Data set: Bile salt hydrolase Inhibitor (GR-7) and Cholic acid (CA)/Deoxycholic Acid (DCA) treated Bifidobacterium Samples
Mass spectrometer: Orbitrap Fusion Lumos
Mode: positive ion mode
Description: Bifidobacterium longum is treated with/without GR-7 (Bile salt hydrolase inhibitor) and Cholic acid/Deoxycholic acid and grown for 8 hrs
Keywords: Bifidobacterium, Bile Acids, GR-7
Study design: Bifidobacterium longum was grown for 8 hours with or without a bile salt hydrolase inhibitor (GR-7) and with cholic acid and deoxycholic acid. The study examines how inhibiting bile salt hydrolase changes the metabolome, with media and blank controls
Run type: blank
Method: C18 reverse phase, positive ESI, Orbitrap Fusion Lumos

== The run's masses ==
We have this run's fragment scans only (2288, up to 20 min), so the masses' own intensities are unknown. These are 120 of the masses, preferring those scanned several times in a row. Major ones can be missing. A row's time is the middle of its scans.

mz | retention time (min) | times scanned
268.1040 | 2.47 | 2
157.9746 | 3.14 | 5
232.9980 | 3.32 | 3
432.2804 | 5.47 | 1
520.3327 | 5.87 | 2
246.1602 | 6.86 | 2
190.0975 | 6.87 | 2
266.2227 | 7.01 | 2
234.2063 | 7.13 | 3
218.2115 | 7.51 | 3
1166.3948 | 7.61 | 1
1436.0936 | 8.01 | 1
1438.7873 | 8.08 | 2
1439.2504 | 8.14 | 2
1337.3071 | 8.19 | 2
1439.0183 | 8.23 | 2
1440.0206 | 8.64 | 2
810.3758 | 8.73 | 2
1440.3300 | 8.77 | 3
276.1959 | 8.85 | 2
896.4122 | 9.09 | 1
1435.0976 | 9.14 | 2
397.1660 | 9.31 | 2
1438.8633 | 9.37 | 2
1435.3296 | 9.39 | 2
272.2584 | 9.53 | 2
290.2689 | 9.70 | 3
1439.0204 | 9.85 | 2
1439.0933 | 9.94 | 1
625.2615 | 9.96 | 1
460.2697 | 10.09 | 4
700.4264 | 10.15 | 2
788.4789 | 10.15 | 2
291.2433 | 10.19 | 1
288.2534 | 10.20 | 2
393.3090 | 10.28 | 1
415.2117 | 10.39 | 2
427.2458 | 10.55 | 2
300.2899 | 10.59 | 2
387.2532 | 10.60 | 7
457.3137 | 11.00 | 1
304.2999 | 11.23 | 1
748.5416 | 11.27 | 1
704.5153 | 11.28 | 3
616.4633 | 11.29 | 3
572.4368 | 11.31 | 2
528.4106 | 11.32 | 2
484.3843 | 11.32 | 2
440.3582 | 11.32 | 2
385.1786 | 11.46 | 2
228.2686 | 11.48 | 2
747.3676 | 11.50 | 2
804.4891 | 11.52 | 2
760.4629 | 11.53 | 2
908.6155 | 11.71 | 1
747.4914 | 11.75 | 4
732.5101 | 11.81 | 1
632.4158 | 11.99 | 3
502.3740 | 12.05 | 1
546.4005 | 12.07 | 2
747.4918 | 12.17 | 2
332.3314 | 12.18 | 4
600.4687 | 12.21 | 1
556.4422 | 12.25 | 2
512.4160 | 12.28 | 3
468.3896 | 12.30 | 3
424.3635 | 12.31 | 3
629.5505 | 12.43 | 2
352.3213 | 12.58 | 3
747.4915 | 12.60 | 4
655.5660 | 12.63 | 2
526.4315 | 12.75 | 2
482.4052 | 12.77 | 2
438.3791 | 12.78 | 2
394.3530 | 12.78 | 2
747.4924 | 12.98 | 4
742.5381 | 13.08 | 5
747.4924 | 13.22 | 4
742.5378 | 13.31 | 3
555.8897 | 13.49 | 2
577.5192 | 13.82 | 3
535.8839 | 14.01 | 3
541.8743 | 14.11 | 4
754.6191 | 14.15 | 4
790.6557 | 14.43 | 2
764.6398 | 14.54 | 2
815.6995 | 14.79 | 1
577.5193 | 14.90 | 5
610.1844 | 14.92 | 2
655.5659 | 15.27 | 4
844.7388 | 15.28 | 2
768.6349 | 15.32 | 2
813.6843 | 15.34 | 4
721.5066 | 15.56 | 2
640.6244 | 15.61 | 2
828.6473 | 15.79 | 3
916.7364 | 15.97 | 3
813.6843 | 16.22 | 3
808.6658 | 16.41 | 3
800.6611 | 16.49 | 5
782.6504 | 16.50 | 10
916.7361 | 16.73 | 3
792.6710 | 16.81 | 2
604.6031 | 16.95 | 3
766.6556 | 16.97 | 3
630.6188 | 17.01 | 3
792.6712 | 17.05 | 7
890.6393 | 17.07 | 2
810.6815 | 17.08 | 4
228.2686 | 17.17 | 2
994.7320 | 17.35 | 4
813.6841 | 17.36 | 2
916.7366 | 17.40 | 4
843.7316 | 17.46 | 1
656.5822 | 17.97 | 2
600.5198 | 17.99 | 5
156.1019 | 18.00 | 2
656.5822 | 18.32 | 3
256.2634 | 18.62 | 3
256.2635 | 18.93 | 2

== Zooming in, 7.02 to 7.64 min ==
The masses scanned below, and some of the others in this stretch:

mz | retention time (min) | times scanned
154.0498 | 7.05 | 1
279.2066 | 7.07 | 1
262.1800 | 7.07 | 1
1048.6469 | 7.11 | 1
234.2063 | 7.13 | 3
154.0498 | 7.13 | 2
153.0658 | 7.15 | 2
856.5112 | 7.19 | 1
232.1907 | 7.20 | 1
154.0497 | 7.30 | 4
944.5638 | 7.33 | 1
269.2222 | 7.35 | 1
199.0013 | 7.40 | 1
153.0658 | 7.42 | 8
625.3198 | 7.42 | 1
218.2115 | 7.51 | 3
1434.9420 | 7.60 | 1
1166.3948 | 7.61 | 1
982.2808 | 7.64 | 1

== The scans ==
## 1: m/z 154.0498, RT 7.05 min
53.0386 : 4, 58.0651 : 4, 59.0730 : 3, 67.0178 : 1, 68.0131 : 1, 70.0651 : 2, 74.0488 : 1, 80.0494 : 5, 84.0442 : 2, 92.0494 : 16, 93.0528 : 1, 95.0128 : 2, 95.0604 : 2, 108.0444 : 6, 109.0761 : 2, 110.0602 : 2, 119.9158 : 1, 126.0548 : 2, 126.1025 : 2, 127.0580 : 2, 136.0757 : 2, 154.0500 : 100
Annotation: Ion C7H8NO3+, likely [M+H]+ of C7H7NO3; structure open.
Annotated peaks: 53.0386: C4H5+; 67.0178: C4H3O+ loss of C3H5NO2; 68.0131: C3H2NO+ loss of C4H6O2; 70.0651: C4H8N+ loss of C3O3; 80.0494: C5H6N+ loss of C2H2O3; 84.0442: C4H6NO+ loss of C3H2O2; 92.0494: C6H6N+ loss of CH2O3; 95.0128: C5H3O2+ loss of C2H5NO; 108.0444: C6H6NO+ loss of CH2O2; 110.0602: C6H8NO+ loss of CO2; 126.0548: C6H8NO2+ loss of CO; 154.0500: precursor

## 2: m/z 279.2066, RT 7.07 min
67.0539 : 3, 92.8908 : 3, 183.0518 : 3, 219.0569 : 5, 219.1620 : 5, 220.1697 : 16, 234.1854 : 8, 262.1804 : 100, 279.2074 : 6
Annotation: Composition C16H27N2O2+; not identified further.
Annotated peaks: 220.1697: C14H22NO+ loss of C2H5NO; 234.1854: C15H24NO+ loss of CH3NO; 262.1804: C16H24NO2+ loss of NH3; 279.2074: precursor

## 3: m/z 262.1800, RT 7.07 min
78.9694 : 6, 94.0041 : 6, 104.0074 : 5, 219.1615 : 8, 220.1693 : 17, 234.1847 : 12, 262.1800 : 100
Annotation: Composition C16H24NO2+; not identified further.
Annotated peaks: 219.1615: C14H21NO+•; 220.1693: C14H22NO+ loss of C2H2O; 234.1847: C15H24NO+ loss of CO; 262.1800: precursor

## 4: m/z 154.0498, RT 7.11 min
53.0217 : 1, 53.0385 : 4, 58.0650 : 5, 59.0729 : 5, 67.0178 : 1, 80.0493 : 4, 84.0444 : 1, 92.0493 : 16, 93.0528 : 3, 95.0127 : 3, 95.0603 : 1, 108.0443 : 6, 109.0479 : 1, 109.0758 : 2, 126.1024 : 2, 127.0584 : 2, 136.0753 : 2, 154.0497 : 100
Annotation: Ion C7H8NO3+, likely [M+H]+ of C7H7NO3; structure open.
Annotated peaks: 53.0385: C4H5+; 67.0178: C4H3O+ loss of C3H5NO2; 80.0493: C5H6N+ loss of C2H2O3; 84.0444: C4H6NO+ loss of C3H2O2; 92.0493: C6H6N+ loss of CH2O3; 95.0127: C5H3O2+ loss of C2H5NO; 108.0443: C6H6NO+ loss of CH2O2; 154.0497: precursor

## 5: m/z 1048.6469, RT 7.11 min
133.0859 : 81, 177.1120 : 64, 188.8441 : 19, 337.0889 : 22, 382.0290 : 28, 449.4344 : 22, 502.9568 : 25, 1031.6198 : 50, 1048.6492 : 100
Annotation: Neutral losses: NH3 to 1031.6198. Small ions: 133.0859 C6H13O3+. Possible markers: 133.0859 (polyethylene glycol unit). No formula scored well. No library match.

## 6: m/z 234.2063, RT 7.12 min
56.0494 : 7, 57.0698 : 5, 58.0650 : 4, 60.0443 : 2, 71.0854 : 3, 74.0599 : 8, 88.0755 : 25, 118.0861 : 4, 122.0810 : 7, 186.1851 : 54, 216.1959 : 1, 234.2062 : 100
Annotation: Composition C12H28NO3+; not identified further.
Annotated peaks: 56.0494: C3H6N+; 57.0698: C4H9+; 58.0650: C3H8N+; 71.0854: C5H11+; 74.0599: C3H8NO+; 88.0755: C4H10NO+; 118.0861: C5H12NO2+; 122.0810: C4H12NO3+; 186.1851: C11H24NO+ loss of CH4O2; 234.2062: precursor

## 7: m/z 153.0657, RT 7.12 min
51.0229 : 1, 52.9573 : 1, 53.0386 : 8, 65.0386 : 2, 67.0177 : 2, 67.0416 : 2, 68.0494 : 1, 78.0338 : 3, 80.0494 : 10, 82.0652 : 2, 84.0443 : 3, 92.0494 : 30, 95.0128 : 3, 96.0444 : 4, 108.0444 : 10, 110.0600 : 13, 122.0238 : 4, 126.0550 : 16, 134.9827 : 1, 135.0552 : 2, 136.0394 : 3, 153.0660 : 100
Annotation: [M+H]+ of C7H8N2O2: N1-Methyl-2-pyridone-5-carboxamide, Cn1cc(C(N)=O)ccc1=O, or an isomer much like it. Likely class: Pyridines and derivatives.
Annotated peaks: 53.0386: C4H5+; 65.0386: C5H5+ loss of C2H4N2O2; 67.0177: C4H3O+ loss of C3H6N2O; 68.0494: C4H6N+ loss of C3H3NO2; 78.0338: C5H4N+ loss of C2H5NO2; 80.0494: C5H6N+ loss of C2H3NO2; 82.0652: C5H8N+ loss of C2HNO2; 84.0443: C4H6NO+ loss of C3H3NO; 92.0494: C6H6N+ loss of CH3NO2; 95.0128: C5H3O2+ loss of C2H6N2; 96.0444: C5H6NO+ loss of C2H3NO; 108.0444: C6H6NO+ loss of CH3NO; 110.0600: C6H8NO+ loss of HNCO; 122.0238: C6H4NO2+ loss of CH5N; 126.0550: C6H8NO2+ loss of HCN; 135.0552: C7H7N2O+ loss of H2O; 136.0394: C7H6NO2+ loss of NH3; 153.0660: precursor
Ranked candidates for C7H8N2O2 [M+H]+: N1-Methyl-2-pyridone-5-carboxamide, Cn1cc(C(N)=O)ccc1=O (0.48); none of these (0.52)

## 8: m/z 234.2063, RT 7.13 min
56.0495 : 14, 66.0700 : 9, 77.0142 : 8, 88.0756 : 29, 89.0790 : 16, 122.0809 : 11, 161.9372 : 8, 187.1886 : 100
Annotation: Composition C12H28NO3+; not identified further. This scan alone may not settle the call. Much of the strong signal is not assigned to this ion.

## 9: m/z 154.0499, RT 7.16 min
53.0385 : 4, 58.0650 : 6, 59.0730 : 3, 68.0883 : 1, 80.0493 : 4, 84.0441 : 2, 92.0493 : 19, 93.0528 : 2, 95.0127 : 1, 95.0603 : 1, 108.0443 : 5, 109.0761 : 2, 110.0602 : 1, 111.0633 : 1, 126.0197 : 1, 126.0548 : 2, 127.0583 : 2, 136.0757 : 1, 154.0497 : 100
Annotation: Ion C7H8NO3+, likely [M+H]+ of C7H7NO3; structure open.
Annotated peaks: 53.0385: C4H5+; 80.0493: C5H6N+ loss of C2H2O3; 84.0441: C4H6NO+ loss of C3H2O2; 92.0493: C6H6N+ loss of CH2O3; 95.0127: C5H3O2+ loss of C2H5NO; 108.0443: C6H6NO+ loss of CH2O2; 110.0602: C6H8NO+ loss of CO2; 126.0548: C6H8NO2+ loss of CO; 154.0497: precursor

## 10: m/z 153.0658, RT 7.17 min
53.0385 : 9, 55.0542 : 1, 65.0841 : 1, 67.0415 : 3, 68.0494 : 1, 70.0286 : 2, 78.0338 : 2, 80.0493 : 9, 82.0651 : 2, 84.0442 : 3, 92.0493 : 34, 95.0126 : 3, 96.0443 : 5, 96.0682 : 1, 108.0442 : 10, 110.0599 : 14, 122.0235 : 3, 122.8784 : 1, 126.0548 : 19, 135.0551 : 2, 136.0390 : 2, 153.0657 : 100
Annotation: Tentative: N1-Methyl-2-pyridone-5-carboxamide (C7H8N2O2, [M+H]+), Cn1cc(C(=N)O)ccc1=O, or a close isomer. Alternative with the same formula: Cn1ccc(=O)c(C(=N)O)c1.
Annotated peaks: 53.0385: C4H5+; 55.0542: C4H7+ loss of C3H2N2O2; 68.0494: C4H6N+ loss of C3H3NO2; 70.0286: C3H4NO+ loss of C4H5NO; 78.0338: C5H4N+ loss of C2H5NO2; 80.0493: C5H6N+ loss of C2H3NO2; 82.0651: C5H8N+ loss of C2HNO2; 84.0442: C4H6NO+ loss of C3H3NO; 92.0493: C6H6N+ loss of CH3NO2; 108.0442: C6H6NO+ loss of CH3NO; 110.0599: C6H8NO+ loss of HNCO; 122.0235: C6H4NO2+ loss of CH5N; 135.0551: C7H7N2O+ loss of H2O; 136.0390: C7H6NO2+ loss of NH3; 153.0657: precursor

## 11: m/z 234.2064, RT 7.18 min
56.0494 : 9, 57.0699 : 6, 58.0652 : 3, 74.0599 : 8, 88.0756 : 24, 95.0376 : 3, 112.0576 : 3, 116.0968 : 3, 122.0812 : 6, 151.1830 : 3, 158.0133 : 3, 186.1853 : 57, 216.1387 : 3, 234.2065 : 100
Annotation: Tentatively N,N-bis(2-hydroxyethyl)octan-1-amine oxide, CCCCCCCC[N+]([O-])(CCO)CCO (C12H27NO3, [M+H]+).
Annotated peaks: 56.0494: C3H6N+; 57.0699: C4H9+; 58.0652: C3H8N+; 74.0599: C3H8NO+; 88.0756: C4H10NO+; 122.0812: C4H12NO3+; 186.1853: C11H24NO+ loss of CH4O2; 234.2065: precursor
Ranked candidates for C12H27NO3 [M+H]+: N,N-bis(2-hydroxyethyl)octan-1-amine oxide, CCCCCCCC[N+]([O-])(CCO)CCO (0.51); CCCCC(CC)C[N+]([O-])(CCO)CCO (in silico) (0.03); none of these (0.46)

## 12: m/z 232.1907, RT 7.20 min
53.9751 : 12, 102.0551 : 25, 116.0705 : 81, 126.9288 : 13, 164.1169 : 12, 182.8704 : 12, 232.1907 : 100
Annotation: Tentative composition C12H26NO3+.
Annotated peaks: 102.0551: C4H8NO2+; 116.0705: C5H10NO2+; 232.1907: precursor

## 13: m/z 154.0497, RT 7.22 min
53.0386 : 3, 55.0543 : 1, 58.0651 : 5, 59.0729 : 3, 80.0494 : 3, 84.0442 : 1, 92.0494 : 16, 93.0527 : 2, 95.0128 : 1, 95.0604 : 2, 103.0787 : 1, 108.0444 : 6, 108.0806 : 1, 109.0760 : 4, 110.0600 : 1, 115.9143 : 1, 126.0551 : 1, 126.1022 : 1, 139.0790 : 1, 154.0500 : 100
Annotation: Ion C7H8NO3+, likely [M+H]+ of C7H7NO3; structure open.
Annotated peaks: 53.0386: C4H5+; 55.0543: C4H7+ loss of C3HNO3; 80.0494: C5H6N+ loss of C2H2O3; 84.0442: C4H6NO+ loss of C3H2O2; 92.0494: C6H6N+ loss of CH2O3; 95.0128: C5H3O2+ loss of C2H5NO; 108.0444: C6H6NO+ loss of CH2O2; 110.0600: C6H8NO+ loss of CO2; 126.0551: C6H8NO2+ loss of CO; 154.0500: precursor

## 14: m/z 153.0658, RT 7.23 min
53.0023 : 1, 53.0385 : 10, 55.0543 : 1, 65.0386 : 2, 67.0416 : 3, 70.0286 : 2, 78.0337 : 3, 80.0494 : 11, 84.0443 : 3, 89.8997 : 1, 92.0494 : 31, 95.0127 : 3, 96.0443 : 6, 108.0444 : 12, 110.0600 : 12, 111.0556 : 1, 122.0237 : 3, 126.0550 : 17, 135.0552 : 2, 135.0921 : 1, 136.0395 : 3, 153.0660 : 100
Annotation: [M+H]+ of C7H8N2O2: N1-Methyl-2-pyridone-5-carboxamide, Cn1cc(C(N)=O)ccc1=O, or an isomer much like it. Likely class: Pyridines and derivatives.
Annotated peaks: 53.0385: C4H5+; 65.0386: C5H5+ loss of C2H4N2O2; 70.0286: C3H4NO+ loss of C4H5NO; 78.0337: C5H4N+ loss of C2H5NO2; 80.0494: C5H6N+ loss of C2H3NO2; 84.0443: C4H6NO+ loss of C3H3NO; 92.0494: C6H6N+ loss of CH3NO2; 95.0127: C5H3O2+ loss of C2H6N2; 96.0443: C5H6NO+ loss of C2H3NO; 108.0444: C6H6NO+ loss of CH3NO; 110.0600: C6H8NO+ loss of HNCO; 122.0237: C6H4NO2+ loss of CH5N; 126.0550: C6H8NO2+ loss of HCN; 135.0552: C7H7N2O+ loss of H2O; 136.0395: C7H6NO2+ loss of NH3; 153.0660: precursor
Ranked candidates for C7H8N2O2 [M+H]+: N1-Methyl-2-pyridone-5-carboxamide, Cn1cc(C(N)=O)ccc1=O (0.48); none of these (0.52)

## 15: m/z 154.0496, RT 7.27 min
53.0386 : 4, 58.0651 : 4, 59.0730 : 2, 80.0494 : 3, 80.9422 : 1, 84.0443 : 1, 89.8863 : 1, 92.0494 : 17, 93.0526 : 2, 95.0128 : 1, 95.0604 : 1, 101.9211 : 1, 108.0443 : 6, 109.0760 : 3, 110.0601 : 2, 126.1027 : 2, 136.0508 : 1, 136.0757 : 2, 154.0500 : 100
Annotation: Ion C7H8NO3+, likely [M+H]+ of C7H7NO3; structure open.
Annotated peaks: 53.0386: C4H5+; 80.0494: C5H6N+ loss of C2H2O3; 84.0443: C4H6NO+ loss of C3H2O2; 92.0494: C6H6N+ loss of CH2O3; 95.0128: C5H3O2+ loss of C2H5NO; 108.0443: C6H6NO+ loss of CH2O2; 110.0601: C6H8NO+ loss of CO2; 154.0500: precursor

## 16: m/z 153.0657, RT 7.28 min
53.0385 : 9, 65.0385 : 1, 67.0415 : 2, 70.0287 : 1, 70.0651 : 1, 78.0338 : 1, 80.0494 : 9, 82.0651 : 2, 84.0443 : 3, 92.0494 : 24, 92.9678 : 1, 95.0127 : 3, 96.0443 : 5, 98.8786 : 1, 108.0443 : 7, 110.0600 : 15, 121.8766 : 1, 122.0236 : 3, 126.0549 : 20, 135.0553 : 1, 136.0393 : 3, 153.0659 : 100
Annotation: [M+H]+ of C7H8N2O2: N1-Methyl-2-pyridone-5-carboxamide, Cn1cc(C(N)=O)ccc1=O, or an isomer much like it. Likely class: Pyridines and derivatives.
Annotated peaks: 53.0385: C4H5+; 65.0385: C5H5+ loss of C2H4N2O2; 70.0287: C3H4NO+ loss of C4H5NO; 78.0338: C5H4N+ loss of C2H5NO2; 80.0494: C5H6N+ loss of C2H3NO2; 82.0651: C5H8N+ loss of C2HNO2; 84.0443: C4H6NO+ loss of C3H3NO; 92.0494: C6H6N+ loss of CH3NO2; 95.0127: C5H3O2+ loss of C2H6N2; 96.0443: C5H6NO+ loss of C2H3NO; 108.0443: C6H6NO+ loss of CH3NO; 110.0600: C6H8NO+ loss of HNCO; 122.0236: C6H4NO2+ loss of CH5N; 126.0549: C6H8NO2+ loss of HCN; 135.0553: C7H7N2O+ loss of H2O; 136.0393: C7H6NO2+ loss of NH3; 153.0659: precursor
Ranked candidates for C7H8N2O2 [M+H]+: N1-Methyl-2-pyridone-5-carboxamide, Cn1cc(C(N)=O)ccc1=O (0.48); none of these (0.52)

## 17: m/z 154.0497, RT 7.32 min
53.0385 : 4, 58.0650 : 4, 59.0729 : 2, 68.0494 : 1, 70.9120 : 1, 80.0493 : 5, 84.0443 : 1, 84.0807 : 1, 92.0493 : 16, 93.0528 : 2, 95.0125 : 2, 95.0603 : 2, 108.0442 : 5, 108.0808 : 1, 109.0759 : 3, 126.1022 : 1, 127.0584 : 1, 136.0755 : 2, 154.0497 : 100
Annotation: Ion C7H8NO3+, likely [M+H]+ of C7H7NO3; structure open.
Annotated peaks: 53.0385: C4H5+; 68.0494: C4H6N+ loss of C3H2O3; 80.0493: C5H6N+ loss of C2H2O3; 84.0443: C4H6NO+ loss of C3H2O2; 92.0493: C6H6N+ loss of CH2O3; 95.0125: C5H3O2+ loss of C2H5NO; 108.0442: C6H6NO+ loss of CH2O2; 154.0497: precursor

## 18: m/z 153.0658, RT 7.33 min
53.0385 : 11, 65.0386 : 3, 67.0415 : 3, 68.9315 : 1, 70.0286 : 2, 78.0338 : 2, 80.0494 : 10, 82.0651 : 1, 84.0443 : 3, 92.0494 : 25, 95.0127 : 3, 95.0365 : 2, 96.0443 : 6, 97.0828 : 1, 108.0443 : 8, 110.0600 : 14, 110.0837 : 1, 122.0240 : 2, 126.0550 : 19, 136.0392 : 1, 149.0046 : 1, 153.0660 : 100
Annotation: [M+H]+ of C7H8N2O2: N1-Methyl-2-pyridone-5-carboxamide, Cn1cc(C(N)=O)ccc1=O, or an isomer much like it. Likely class: Pyridines and derivatives.
Annotated peaks: 53.0385: C4H5+; 65.0386: C5H5+ loss of C2H4N2O2; 70.0286: C3H4NO+ loss of C4H5NO; 78.0338: C5H4N+ loss of C2H5NO2; 80.0494: C5H6N+ loss of C2H3NO2; 82.0651: C5H8N+ loss of C2HNO2; 84.0443: C4H6NO+ loss of C3H3NO; 92.0494: C6H6N+ loss of CH3NO2; 95.0127: C5H3O2+ loss of C2H6N2; 96.0443: C5H6NO+ loss of C2H3NO; 108.0443: C6H6NO+ loss of CH3NO; 110.0600: C6H8NO+ loss of HNCO; 122.0240: C6H4NO2+ loss of CH5N; 126.0550: C6H8NO2+ loss of HCN; 136.0392: C7H6NO2+ loss of NH3; 153.0660: precursor
Ranked candidates for C7H8N2O2 [M+H]+: N1-Methyl-2-pyridone-5-carboxamide, Cn1cc(C(N)=O)ccc1=O (0.48); none of these (0.52)

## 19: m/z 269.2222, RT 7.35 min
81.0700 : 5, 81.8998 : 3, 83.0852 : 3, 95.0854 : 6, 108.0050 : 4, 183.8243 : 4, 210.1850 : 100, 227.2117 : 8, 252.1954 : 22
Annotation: Tentative composition C15H29N2O2+.
Annotated peaks: 81.0700: C6H9+; 95.0854: C7H11+; 210.1850: C13H24NO+ loss of C2H5NO; 227.2117: C13H27N2O+ loss of C2H2O; 252.1954: C15H26NO2+ loss of NH3

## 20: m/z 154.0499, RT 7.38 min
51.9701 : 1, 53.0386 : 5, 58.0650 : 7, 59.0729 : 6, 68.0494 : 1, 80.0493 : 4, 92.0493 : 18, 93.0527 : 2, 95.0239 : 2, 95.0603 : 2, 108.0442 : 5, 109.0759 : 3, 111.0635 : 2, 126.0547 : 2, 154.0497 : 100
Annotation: Ion C7H8NO3+, likely [M+H]+ of C7H7NO3; structure open.
Annotated peaks: 53.0386: C4H5+; 68.0494: C4H6N+ loss of C3H2O3; 80.0493: C5H6N+ loss of C2H2O3; 92.0493: C6H6N+ loss of CH2O3; 108.0442: C6H6NO+ loss of CH2O2; 126.0547: C6H8NO2+ loss of CO; 154.0497: precursor

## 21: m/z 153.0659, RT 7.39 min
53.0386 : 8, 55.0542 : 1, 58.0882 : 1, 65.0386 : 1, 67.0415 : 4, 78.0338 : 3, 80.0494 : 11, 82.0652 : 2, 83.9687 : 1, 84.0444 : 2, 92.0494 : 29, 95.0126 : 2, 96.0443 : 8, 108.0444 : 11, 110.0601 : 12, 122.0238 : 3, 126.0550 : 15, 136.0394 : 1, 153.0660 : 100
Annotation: Formula C7H8N2O2, ion [M+H]+. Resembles N1-Methyl-2-pyridone-5-carboxamide (Cn1cc(C(=N)O)ccc1=O) but not peak for peak; possibly an isomer.
Annotated peaks: 53.0386: C4H5+; 55.0542: C4H7+ loss of C3H2N2O2; 65.0386: C5H5+ loss of C2H4N2O2; 78.0338: C5H4N+ loss of C2H5NO2; 80.0494: C5H6N+ loss of C2H3NO2; 82.0652: C5H8N+ loss of C2HNO2; 84.0444: C4H6NO+ loss of C3H3NO; 92.0494: C6H6N+ loss of CH3NO2; 108.0444: C6H6NO+ loss of CH3NO; 110.0601: C6H8NO+ loss of HNCO; 122.0238: C6H4NO2+ loss of CH5N; 136.0394: C7H6NO2+ loss of NH3; 153.0660: precursor

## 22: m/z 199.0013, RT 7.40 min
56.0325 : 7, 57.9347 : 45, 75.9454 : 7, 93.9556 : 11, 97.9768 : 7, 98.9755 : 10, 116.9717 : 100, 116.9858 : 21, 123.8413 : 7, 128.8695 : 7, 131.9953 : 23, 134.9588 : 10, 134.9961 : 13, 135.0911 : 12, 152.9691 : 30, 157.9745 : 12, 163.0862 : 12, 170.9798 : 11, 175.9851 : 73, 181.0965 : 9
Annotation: Likely inorganic or metal-containing ion.

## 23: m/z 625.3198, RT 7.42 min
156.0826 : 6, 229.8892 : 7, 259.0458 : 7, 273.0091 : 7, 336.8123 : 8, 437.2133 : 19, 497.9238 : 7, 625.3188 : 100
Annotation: Composition C30H50NaO12+; not identified further. This scan alone may not settle the call.

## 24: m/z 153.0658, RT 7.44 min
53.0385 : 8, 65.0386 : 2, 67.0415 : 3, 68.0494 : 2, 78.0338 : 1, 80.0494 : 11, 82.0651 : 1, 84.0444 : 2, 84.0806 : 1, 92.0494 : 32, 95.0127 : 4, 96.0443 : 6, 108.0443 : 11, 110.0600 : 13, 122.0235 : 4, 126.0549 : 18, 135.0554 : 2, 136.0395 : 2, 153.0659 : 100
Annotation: [M+H]+ of C7H8N2O2: N1-Methyl-2-pyridone-5-carboxamide, Cn1cc(C(N)=O)ccc1=O, or an isomer much like it. Likely class: Pyridines and derivatives.
Annotated peaks: 53.0385: C4H5+; 65.0386: C5H5+ loss of C2H4N2O2; 68.0494: C4H6N+ loss of C3H3NO2; 80.0494: C5H6N+ loss of C2H3NO2; 84.0444: C4H6NO+ loss of C3H3NO; 92.0494: C6H6N+ loss of CH3NO2; 95.0127: C5H3O2+ loss of C2H6N2; 96.0443: C5H6NO+ loss of C2H3NO; 108.0443: C6H6NO+ loss of CH3NO; 110.0600: C6H8NO+ loss of HNCO; 122.0235: C6H4NO2+ loss of CH5N; 126.0549: C6H8NO2+ loss of HCN; 135.0554: C7H7N2O+ loss of H2O; 136.0395: C7H6NO2+ loss of NH3; 153.0659: precursor
Ranked candidates for C7H8N2O2 [M+H]+: N1-Methyl-2-pyridone-5-carboxamide, Cn1cc(C(N)=O)ccc1=O (0.48); none of these (0.52)

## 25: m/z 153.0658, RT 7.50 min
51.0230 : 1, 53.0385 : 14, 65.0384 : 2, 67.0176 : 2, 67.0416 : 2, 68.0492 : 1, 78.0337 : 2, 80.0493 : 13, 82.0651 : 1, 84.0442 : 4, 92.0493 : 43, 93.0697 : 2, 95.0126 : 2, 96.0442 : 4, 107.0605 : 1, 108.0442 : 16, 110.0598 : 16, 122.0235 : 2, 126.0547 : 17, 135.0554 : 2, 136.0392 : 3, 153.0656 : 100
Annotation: [M+H]+ of C7H8N2O2: N1-Methyl-2-pyridone-5-carboxamide, Cn1cc(C(N)=O)ccc1=O, or an isomer much like it.
Annotated peaks: 53.0385: C4H5+; 65.0384: C5H5+ loss of C2H4N2O2; 67.0176: C4H3O+ loss of C3H6N2O; 78.0337: C5H4N+ loss of C2H5NO2; 80.0493: C5H6N+ loss of C2H3NO2; 84.0442: C4H6NO+ loss of C3H3NO; 92.0493: C6H6N+ loss of CH3NO2; 95.0126: C5H3O2+ loss of C2H6N2; 96.0442: C5H6NO+ loss of C2H3NO; 108.0442: C6H6NO+ loss of CH3NO; 110.0598: C6H8NO+ loss of HNCO; 122.0235: C6H4NO2+ loss of CH5N; 126.0547: C6H8NO2+ loss of HCN; 135.0554: C7H7N2O+ loss of H2O; 136.0392: C7H6NO2+ loss of NH3; 153.0656: precursor
Ranked candidates for C7H8N2O2 [M+H]+: N1-Methyl-2-pyridone-5-carboxamide, Cn1cc(C(N)=O)ccc1=O (0.48); none of these (0.52)

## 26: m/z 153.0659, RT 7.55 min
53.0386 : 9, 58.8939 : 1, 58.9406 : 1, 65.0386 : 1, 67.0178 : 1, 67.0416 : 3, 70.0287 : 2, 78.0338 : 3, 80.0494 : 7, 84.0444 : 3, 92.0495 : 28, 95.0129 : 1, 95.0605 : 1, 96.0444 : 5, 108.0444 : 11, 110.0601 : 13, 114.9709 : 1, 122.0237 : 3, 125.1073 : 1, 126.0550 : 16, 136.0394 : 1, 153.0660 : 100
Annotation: Tentative: N1-Methyl-2-pyridone-5-carboxamide (C7H8N2O2, [M+H]+), Cn1cc(C(=N)O)ccc1=O, or a close isomer. Alternative with the same formula: Cn1ccc(=O)c(C(=N)O)c1.
Annotated peaks: 53.0386: C4H5+; 65.0386: C5H5+ loss of C2H4N2O2; 70.0287: C3H4NO+ loss of C4H5NO; 78.0338: C5H4N+ loss of C2H5NO2; 80.0494: C5H6N+ loss of C2H3NO2; 84.0444: C4H6NO+ loss of C3H3NO; 92.0495: C6H6N+ loss of CH3NO2; 108.0444: C6H6NO+ loss of CH3NO; 110.0601: C6H8NO+ loss of HNCO; 122.0237: C6H4NO2+ loss of CH5N; 136.0394: C7H6NO2+ loss of NH3; 153.0660: precursor

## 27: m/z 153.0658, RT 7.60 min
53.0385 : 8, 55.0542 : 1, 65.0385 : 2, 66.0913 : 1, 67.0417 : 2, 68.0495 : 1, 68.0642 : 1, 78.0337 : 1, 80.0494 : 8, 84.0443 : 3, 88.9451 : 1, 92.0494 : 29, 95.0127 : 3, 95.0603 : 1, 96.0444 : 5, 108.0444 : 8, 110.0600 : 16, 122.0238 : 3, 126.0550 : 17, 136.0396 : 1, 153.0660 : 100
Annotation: [M+H]+ of C7H8N2O2: N1-Methyl-2-pyridone-5-carboxamide, Cn1cc(C(N)=O)ccc1=O, or an isomer much like it.
Annotated peaks: 53.0385: C4H5+; 55.0542: C4H7+ loss of C3H2N2O2; 65.0385: C5H5+ loss of C2H4N2O2; 68.0495: C4H6N+ loss of C3H3NO2; 78.0337: C5H4N+ loss of C2H5NO2; 80.0494: C5H6N+ loss of C2H3NO2; 84.0443: C4H6NO+ loss of C3H3NO; 92.0494: C6H6N+ loss of CH3NO2; 95.0127: C5H3O2+ loss of C2H6N2; 96.0444: C5H6NO+ loss of C2H3NO; 108.0444: C6H6NO+ loss of CH3NO; 110.0600: C6H8NO+ loss of HNCO; 122.0238: C6H4NO2+ loss of CH5N; 126.0550: C6H8NO2+ loss of HCN; 136.0396: C7H6NO2+ loss of NH3; 153.0660: precursor
Ranked candidates for C7H8N2O2 [M+H]+: N1-Methyl-2-pyridone-5-carboxamide, Cn1cc(C(N)=O)ccc1=O (0.48); none of these (0.52)

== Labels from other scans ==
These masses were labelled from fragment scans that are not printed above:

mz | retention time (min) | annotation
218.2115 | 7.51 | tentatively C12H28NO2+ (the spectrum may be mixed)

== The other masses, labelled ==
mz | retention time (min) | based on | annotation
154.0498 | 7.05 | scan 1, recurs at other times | probably C7H7NO3 [M+H]+ (perhaps background, or a peak's tail)
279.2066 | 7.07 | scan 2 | C16H27N2O2+
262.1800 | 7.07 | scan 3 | C16H24NO2+
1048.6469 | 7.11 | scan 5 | no label
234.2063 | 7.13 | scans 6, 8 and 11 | tentatively N,N-bis(2-hydroxyethyl)octan-1-amine oxide, C12H27NO3 [M+H]+, usually a lab contaminant
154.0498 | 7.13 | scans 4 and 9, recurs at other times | probably C7H7NO3 [M+H]+ (perhaps background, or a peak's tail)
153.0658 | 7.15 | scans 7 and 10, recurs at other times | N1-Methyl-2-pyridone-5-carboxamide or an isomer, C7H8N2O2 [M+H]+ (perhaps background, or a peak's tail)
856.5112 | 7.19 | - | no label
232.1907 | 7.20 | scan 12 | tentatively C12H26NO3+
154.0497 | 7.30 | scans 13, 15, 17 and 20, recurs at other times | probably C7H7NO3 [M+H]+ (perhaps background, or a peak's tail)
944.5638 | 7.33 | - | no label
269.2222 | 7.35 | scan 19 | tentatively C15H29N2O2+
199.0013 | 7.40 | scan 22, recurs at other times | probably an inorganic or metal-containing ion (perhaps background, or a peak's tail)
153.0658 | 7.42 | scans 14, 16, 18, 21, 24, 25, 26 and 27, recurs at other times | N1-Methyl-2-pyridone-5-carboxamide or an isomer, C7H8N2O2 [M+H]+ (perhaps background, or a peak's tail)
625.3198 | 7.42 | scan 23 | probably C30H50NaO12+
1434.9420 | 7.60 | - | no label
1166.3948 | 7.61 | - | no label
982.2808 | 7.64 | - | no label